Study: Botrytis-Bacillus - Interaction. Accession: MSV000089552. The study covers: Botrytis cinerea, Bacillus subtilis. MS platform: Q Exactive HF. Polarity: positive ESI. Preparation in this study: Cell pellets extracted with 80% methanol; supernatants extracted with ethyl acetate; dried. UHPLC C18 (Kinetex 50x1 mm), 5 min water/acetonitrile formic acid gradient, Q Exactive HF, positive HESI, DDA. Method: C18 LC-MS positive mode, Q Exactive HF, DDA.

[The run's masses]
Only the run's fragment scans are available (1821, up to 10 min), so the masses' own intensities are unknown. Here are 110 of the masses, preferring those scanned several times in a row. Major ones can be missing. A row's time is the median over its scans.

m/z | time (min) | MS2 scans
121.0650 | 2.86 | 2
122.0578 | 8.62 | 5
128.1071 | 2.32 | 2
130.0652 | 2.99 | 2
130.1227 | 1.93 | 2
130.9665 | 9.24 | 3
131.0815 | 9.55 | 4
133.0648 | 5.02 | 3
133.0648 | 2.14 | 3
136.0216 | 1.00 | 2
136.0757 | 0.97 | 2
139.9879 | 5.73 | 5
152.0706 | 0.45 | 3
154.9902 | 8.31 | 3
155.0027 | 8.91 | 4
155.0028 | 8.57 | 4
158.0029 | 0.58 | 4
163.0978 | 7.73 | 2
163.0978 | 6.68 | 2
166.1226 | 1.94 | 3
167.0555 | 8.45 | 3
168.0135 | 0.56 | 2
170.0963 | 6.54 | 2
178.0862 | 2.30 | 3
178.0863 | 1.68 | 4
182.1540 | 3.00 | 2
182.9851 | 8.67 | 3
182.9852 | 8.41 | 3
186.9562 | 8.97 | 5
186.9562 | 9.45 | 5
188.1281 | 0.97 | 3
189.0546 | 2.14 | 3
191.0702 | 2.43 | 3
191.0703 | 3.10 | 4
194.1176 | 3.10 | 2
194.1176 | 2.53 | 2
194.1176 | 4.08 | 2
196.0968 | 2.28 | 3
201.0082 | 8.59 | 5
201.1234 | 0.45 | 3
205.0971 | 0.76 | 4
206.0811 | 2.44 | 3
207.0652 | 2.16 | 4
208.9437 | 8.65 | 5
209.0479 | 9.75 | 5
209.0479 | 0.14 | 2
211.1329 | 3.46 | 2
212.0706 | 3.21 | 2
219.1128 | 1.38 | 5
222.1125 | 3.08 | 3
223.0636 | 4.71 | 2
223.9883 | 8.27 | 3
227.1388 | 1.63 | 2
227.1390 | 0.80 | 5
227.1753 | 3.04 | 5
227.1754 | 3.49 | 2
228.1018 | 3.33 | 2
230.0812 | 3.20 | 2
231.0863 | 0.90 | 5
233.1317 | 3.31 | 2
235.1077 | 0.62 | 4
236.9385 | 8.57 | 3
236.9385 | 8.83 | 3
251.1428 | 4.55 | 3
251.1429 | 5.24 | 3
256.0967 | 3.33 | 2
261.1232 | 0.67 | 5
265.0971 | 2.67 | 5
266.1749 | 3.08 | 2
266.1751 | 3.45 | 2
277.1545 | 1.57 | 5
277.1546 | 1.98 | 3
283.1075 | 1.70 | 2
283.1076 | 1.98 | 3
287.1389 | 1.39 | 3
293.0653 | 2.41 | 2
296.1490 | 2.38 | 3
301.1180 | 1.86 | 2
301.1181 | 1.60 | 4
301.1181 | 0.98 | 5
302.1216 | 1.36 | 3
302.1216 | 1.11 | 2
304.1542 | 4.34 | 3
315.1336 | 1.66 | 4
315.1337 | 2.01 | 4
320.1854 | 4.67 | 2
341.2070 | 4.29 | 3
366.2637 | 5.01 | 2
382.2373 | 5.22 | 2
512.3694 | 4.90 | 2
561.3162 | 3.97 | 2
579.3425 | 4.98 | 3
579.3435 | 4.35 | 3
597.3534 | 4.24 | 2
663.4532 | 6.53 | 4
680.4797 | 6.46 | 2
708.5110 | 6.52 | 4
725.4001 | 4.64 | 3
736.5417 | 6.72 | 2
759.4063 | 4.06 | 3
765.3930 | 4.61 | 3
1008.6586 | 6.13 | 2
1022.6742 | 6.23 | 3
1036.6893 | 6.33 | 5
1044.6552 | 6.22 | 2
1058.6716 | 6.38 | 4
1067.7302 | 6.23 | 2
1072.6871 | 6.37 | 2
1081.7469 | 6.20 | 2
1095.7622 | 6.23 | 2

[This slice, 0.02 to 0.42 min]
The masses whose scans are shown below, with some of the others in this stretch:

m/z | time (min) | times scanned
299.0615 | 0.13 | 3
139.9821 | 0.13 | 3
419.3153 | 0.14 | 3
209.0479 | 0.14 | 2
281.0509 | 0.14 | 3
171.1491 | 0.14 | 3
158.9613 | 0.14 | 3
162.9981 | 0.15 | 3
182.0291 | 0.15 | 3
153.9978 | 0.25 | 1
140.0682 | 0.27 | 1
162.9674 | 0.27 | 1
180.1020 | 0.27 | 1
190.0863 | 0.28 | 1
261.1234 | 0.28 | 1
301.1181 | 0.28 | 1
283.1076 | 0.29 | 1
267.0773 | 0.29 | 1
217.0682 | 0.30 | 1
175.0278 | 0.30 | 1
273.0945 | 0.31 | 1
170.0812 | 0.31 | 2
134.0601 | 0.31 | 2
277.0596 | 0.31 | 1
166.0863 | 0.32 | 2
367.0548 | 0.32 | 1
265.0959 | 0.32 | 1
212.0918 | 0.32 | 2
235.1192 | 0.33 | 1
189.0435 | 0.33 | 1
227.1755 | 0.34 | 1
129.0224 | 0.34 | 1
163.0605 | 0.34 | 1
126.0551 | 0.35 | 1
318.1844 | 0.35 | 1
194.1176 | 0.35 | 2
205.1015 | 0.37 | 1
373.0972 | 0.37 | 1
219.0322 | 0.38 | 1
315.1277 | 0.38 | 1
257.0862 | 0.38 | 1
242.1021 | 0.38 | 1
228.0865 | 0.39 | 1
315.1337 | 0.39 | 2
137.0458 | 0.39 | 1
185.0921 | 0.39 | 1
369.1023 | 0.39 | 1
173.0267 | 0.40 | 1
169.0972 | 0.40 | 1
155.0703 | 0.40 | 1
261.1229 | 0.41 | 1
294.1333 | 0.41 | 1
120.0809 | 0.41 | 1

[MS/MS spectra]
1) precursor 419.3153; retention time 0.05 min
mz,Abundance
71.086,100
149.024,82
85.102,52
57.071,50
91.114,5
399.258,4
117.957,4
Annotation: Peaks explained: 149.024 C8H5O3+, 85.102 C6H13+, 71.086 C5H11+. Ion C26H43O4+, likely [M+H]+ of C26H42O4; structure open. Confidence 0.98.

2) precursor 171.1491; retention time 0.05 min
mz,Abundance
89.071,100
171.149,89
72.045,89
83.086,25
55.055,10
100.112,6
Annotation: Peaks explained: 89.071 C3H9N2O+, 83.086 C6H11+, 72.045 C3H6NO+, 55.055 C4H7+. Ion C9H19N2O+, likely [M+H]+ of C9H18N2O; structure open. Confidence 0.90.
Possible structures for C9H18N2O [M+H]+ (probability): 3-Cyclohexyl-1,1-dimethylurea, CN(C)C(=O)NC1CCCCC1, p=28%; other, p=72%

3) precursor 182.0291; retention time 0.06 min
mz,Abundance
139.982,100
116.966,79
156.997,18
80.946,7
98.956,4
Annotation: Likely inorganic or metal-containing ion. Confidence 0.80.

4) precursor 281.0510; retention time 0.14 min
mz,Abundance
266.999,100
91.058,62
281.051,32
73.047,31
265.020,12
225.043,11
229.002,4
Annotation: Likely siloxane background ion. Confidence 0.95.

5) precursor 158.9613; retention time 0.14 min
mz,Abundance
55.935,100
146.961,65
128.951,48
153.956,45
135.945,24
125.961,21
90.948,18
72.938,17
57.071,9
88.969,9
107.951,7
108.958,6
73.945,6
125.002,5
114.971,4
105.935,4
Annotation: Likely salt cluster ion. Confidence 0.80.

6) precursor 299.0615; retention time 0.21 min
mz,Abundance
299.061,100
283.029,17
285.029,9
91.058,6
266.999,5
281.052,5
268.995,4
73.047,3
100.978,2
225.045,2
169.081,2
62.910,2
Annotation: Likely metal adduct ion. Confidence 0.52.

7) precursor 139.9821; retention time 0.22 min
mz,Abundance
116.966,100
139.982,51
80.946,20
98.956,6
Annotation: Likely inorganic or metal-containing ion. Confidence 0.80.

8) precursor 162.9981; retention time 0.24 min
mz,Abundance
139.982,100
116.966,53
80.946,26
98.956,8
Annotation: Likely inorganic or metal-containing ion. Confidence 0.80.

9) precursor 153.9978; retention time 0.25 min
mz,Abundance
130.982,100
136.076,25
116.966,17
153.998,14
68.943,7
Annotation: Likely inorganic or metal-containing ion. Confidence 0.80.

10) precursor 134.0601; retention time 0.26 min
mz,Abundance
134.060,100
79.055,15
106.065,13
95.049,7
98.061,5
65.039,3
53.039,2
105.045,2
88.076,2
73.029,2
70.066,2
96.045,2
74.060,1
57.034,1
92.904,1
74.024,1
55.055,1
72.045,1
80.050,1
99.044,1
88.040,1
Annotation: Fragments: 106.065 C7H8N+, 95.049 C6H7O+, 79.055 C6H7+, 65.039 C5H5+. Composition C8H8NO+; not identified further. May be an in-source fragment. Confidence 1.00.

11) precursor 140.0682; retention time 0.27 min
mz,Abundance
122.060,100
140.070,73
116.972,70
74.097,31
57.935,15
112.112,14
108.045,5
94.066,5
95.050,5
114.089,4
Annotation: Unassigned.

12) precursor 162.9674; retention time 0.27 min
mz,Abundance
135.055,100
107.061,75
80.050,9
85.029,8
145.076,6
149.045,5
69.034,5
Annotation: Likely inorganic or metal-containing ion. This scan alone may not settle the call. Confidence 0.78.

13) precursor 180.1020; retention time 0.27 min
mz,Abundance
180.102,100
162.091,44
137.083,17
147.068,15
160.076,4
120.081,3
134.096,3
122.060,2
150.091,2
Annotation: Fragment formulas: 162.091 C10H12NO+, 120.081 C8H10N+. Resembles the [M+H]+ spectrum of a known compound (CCCNc1ccc(OC)cc1, m/z 166.1226); the precursor differs by +O -H2. Ion C10H14NO2+, neutral C10H13NO2. The link is tentative.

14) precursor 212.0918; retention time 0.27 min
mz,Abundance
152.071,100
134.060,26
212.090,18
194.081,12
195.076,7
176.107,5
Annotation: Peaks explained: 194.081 C10H12NO3+, 152.071 C8H10NO2+, 134.060 C8H8NO+. Ion C10H14NO4+, likely [M+H]+ of C10H13NO4; structure open. Confidence 0.99.
Possible structures for C10H13NO4 [M+H]+ (probability): CC(=O)OCc1c(CO)cnc(C)c1O, p=8%; CC(=O)OCc1cnc(C)c(O)c1CO (in silico), p=3%; other, p=89%

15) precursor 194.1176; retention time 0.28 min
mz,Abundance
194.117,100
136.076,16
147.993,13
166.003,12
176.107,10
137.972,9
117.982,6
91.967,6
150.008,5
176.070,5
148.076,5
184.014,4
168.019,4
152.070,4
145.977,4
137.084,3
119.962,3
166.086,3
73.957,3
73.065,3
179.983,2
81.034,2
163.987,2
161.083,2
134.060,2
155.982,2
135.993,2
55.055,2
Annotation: Neutral losses: H2O to 176.107, C2H4 to 166.086, C3H6 to 152.070, C2H6O to 148.076. Ion formula probably C11H16NO2+.

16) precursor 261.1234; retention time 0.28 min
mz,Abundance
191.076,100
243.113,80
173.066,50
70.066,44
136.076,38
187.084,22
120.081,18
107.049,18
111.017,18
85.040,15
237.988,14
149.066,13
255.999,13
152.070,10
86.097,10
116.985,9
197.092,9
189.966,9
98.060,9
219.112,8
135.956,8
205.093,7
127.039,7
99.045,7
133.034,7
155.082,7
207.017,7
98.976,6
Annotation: Neutral losses: H2O to 243.113. Small ions: 136.076 C8H10NO+, 120.081 C8H10N+, 107.049 C7H7O+, 85.040 C3H5N2O+, 70.066 C4H8N+. Often a marker: 136.076 (tyrosine immonium), 120.081 (phenylalanine immonium), 70.066 (proline immonium); isomers are possible.

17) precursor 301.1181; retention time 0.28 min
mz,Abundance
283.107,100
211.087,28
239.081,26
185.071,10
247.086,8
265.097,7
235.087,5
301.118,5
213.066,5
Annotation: Neutral losses: H2O to 283.107. Assigned ions: 283.107 C16H15N2O3+, 239.081 C14H11N2O2+, 211.087 C13H11N2O+. [M+H]+ of C16H16N2O4; best candidate, uncertain: 3,4,5-trihydroxy-1-(9H-pyrido[3,4-b]indol-1-yl)pentan-1-one, O=C(CC(O)C(O)CO)c1nccc2c1[nH]c1ccccc12. Confidence 0.64. Likely class: Harmala alkaloids.
Possible structures for C16H16N2O4 [M+H]+ (probability): 3,4,5-trihydroxy-1-(9H-pyrido[3,4-b]indol-1-yl)pentan-1-one, O=C(CC(O)C(O)CO)c1nccc2c1[nH]c1ccccc12, p=64%; 3,4,5-trihydroxy-2-(9H-pyrido[3,4-b]indol-1-yl)pentanal, O=CC(c1nccc2c1[nH]c1ccccc12)C(O)C(O)CO, p=3%; other, p=33%

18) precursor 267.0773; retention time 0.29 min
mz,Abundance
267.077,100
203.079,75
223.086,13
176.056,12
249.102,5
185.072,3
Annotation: Ion C10H16N2NaO3S+, likely [M+Na]+ of C10H16N2O3S; structure open. This ion alone may not settle the call. Confidence 0.93.

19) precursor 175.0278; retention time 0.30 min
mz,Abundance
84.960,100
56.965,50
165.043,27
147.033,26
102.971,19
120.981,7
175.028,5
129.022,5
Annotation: Reads as calcium adduct ion (CaC5H11O4+). Confidence 0.69.

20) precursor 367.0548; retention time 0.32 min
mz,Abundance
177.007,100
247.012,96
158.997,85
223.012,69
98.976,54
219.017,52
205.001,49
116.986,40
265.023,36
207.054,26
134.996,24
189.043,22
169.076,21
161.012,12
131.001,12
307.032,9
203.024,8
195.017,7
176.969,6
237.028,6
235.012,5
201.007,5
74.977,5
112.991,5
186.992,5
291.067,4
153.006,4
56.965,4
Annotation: Likely metal adduct ion. Confidence 0.51.

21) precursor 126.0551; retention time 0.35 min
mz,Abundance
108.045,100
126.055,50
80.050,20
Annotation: Peaks explained: 108.045 C6H6NO+, 80.050 C5H6N+. Composition C6H8NO2+; not identified further. Confidence 0.99.

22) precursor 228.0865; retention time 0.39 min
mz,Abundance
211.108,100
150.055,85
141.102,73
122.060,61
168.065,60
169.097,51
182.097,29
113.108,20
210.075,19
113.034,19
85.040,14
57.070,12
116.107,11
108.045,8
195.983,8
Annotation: Neutral losses: C2H4O2 to 168.065. Assigned product ions: 150.055 C8H8NO2+, 122.060 C7H8NO+. Ion C10H14NO5+, likely [M+H]+ of C10H13NO5; structure open.

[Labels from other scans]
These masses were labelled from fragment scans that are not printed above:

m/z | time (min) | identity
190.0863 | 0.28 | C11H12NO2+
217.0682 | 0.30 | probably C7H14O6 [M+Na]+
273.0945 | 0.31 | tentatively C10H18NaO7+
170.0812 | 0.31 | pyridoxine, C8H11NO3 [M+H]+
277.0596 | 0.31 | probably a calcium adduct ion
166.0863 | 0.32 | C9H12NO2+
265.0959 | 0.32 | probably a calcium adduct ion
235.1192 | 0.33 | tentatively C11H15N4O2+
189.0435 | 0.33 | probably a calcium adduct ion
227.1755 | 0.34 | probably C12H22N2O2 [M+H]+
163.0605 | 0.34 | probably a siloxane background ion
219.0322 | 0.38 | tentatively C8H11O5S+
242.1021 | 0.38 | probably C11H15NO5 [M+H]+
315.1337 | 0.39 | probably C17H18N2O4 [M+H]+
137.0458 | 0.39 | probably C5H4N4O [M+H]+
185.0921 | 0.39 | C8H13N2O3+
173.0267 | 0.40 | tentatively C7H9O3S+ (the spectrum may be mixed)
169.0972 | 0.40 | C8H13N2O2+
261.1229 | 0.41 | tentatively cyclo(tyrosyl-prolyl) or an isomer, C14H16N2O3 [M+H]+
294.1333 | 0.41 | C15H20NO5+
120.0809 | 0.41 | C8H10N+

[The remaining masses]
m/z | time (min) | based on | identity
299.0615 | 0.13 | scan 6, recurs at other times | probably a metal adduct ion (perhaps background, or a peak's tail)
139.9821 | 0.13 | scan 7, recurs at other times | probably an inorganic or metal-containing ion (perhaps background, or a peak's tail)
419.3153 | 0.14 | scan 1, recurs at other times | probably C26H42O4 [M+H]+ (perhaps background, or a peak's tail)
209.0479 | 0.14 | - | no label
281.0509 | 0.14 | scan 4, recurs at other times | probably a siloxane background ion (perhaps background, or a peak's tail)
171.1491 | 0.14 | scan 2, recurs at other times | probably C9H18N2O [M+H]+ (perhaps background, or a peak's tail)
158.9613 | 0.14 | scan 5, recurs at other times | probably a salt cluster ion (perhaps background, or a peak's tail)
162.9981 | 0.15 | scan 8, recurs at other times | probably an inorganic or metal-containing ion (perhaps background, or a peak's tail)
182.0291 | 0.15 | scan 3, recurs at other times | probably an inorganic or metal-containing ion (perhaps background, or a peak's tail)
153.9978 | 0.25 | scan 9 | probably an inorganic or metal-containing ion
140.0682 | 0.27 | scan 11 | no label
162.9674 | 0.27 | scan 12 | probably an inorganic or metal-containing ion
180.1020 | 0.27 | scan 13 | probably C10H13NO2 [M+H]+
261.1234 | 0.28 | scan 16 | no label
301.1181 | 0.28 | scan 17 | tentatively 3,4,5-trihydroxy-1-(9H-pyrido[3,4-b]indol-1-yl)pentan-1-one, C16H16N2O4 [M+H]+
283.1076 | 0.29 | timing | probably [M+H-H2O]+ of the molecule that gives 301.1181 (C16H16N2O4)
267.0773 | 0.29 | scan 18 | probably C10H16N2O3S [M+Na]+
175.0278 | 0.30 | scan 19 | probably a calcium adduct ion
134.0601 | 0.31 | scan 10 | C8H8NO+
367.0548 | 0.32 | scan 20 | probably a metal adduct ion
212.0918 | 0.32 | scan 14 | probably C10H13NO4 [M+H]+
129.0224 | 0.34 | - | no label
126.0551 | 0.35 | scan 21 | C6H8NO2+
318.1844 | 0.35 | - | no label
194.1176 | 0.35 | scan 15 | tentatively C11H16NO2+
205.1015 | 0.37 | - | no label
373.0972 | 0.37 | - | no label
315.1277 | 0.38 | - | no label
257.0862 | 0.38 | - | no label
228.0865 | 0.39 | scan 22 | probably C10H13NO5 [M+H]+
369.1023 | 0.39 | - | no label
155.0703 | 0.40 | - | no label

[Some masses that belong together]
- At 0.28 min, 2 masses probably come from one molecule, tentatively 3,4,5-trihydroxy-1-(9H-pyrido[3,4-b]indol-1-yl)pentan-1-one (C16H16N2O4): 301.1181 [M+H]+ and 283.1076 [M+H-H2O]+.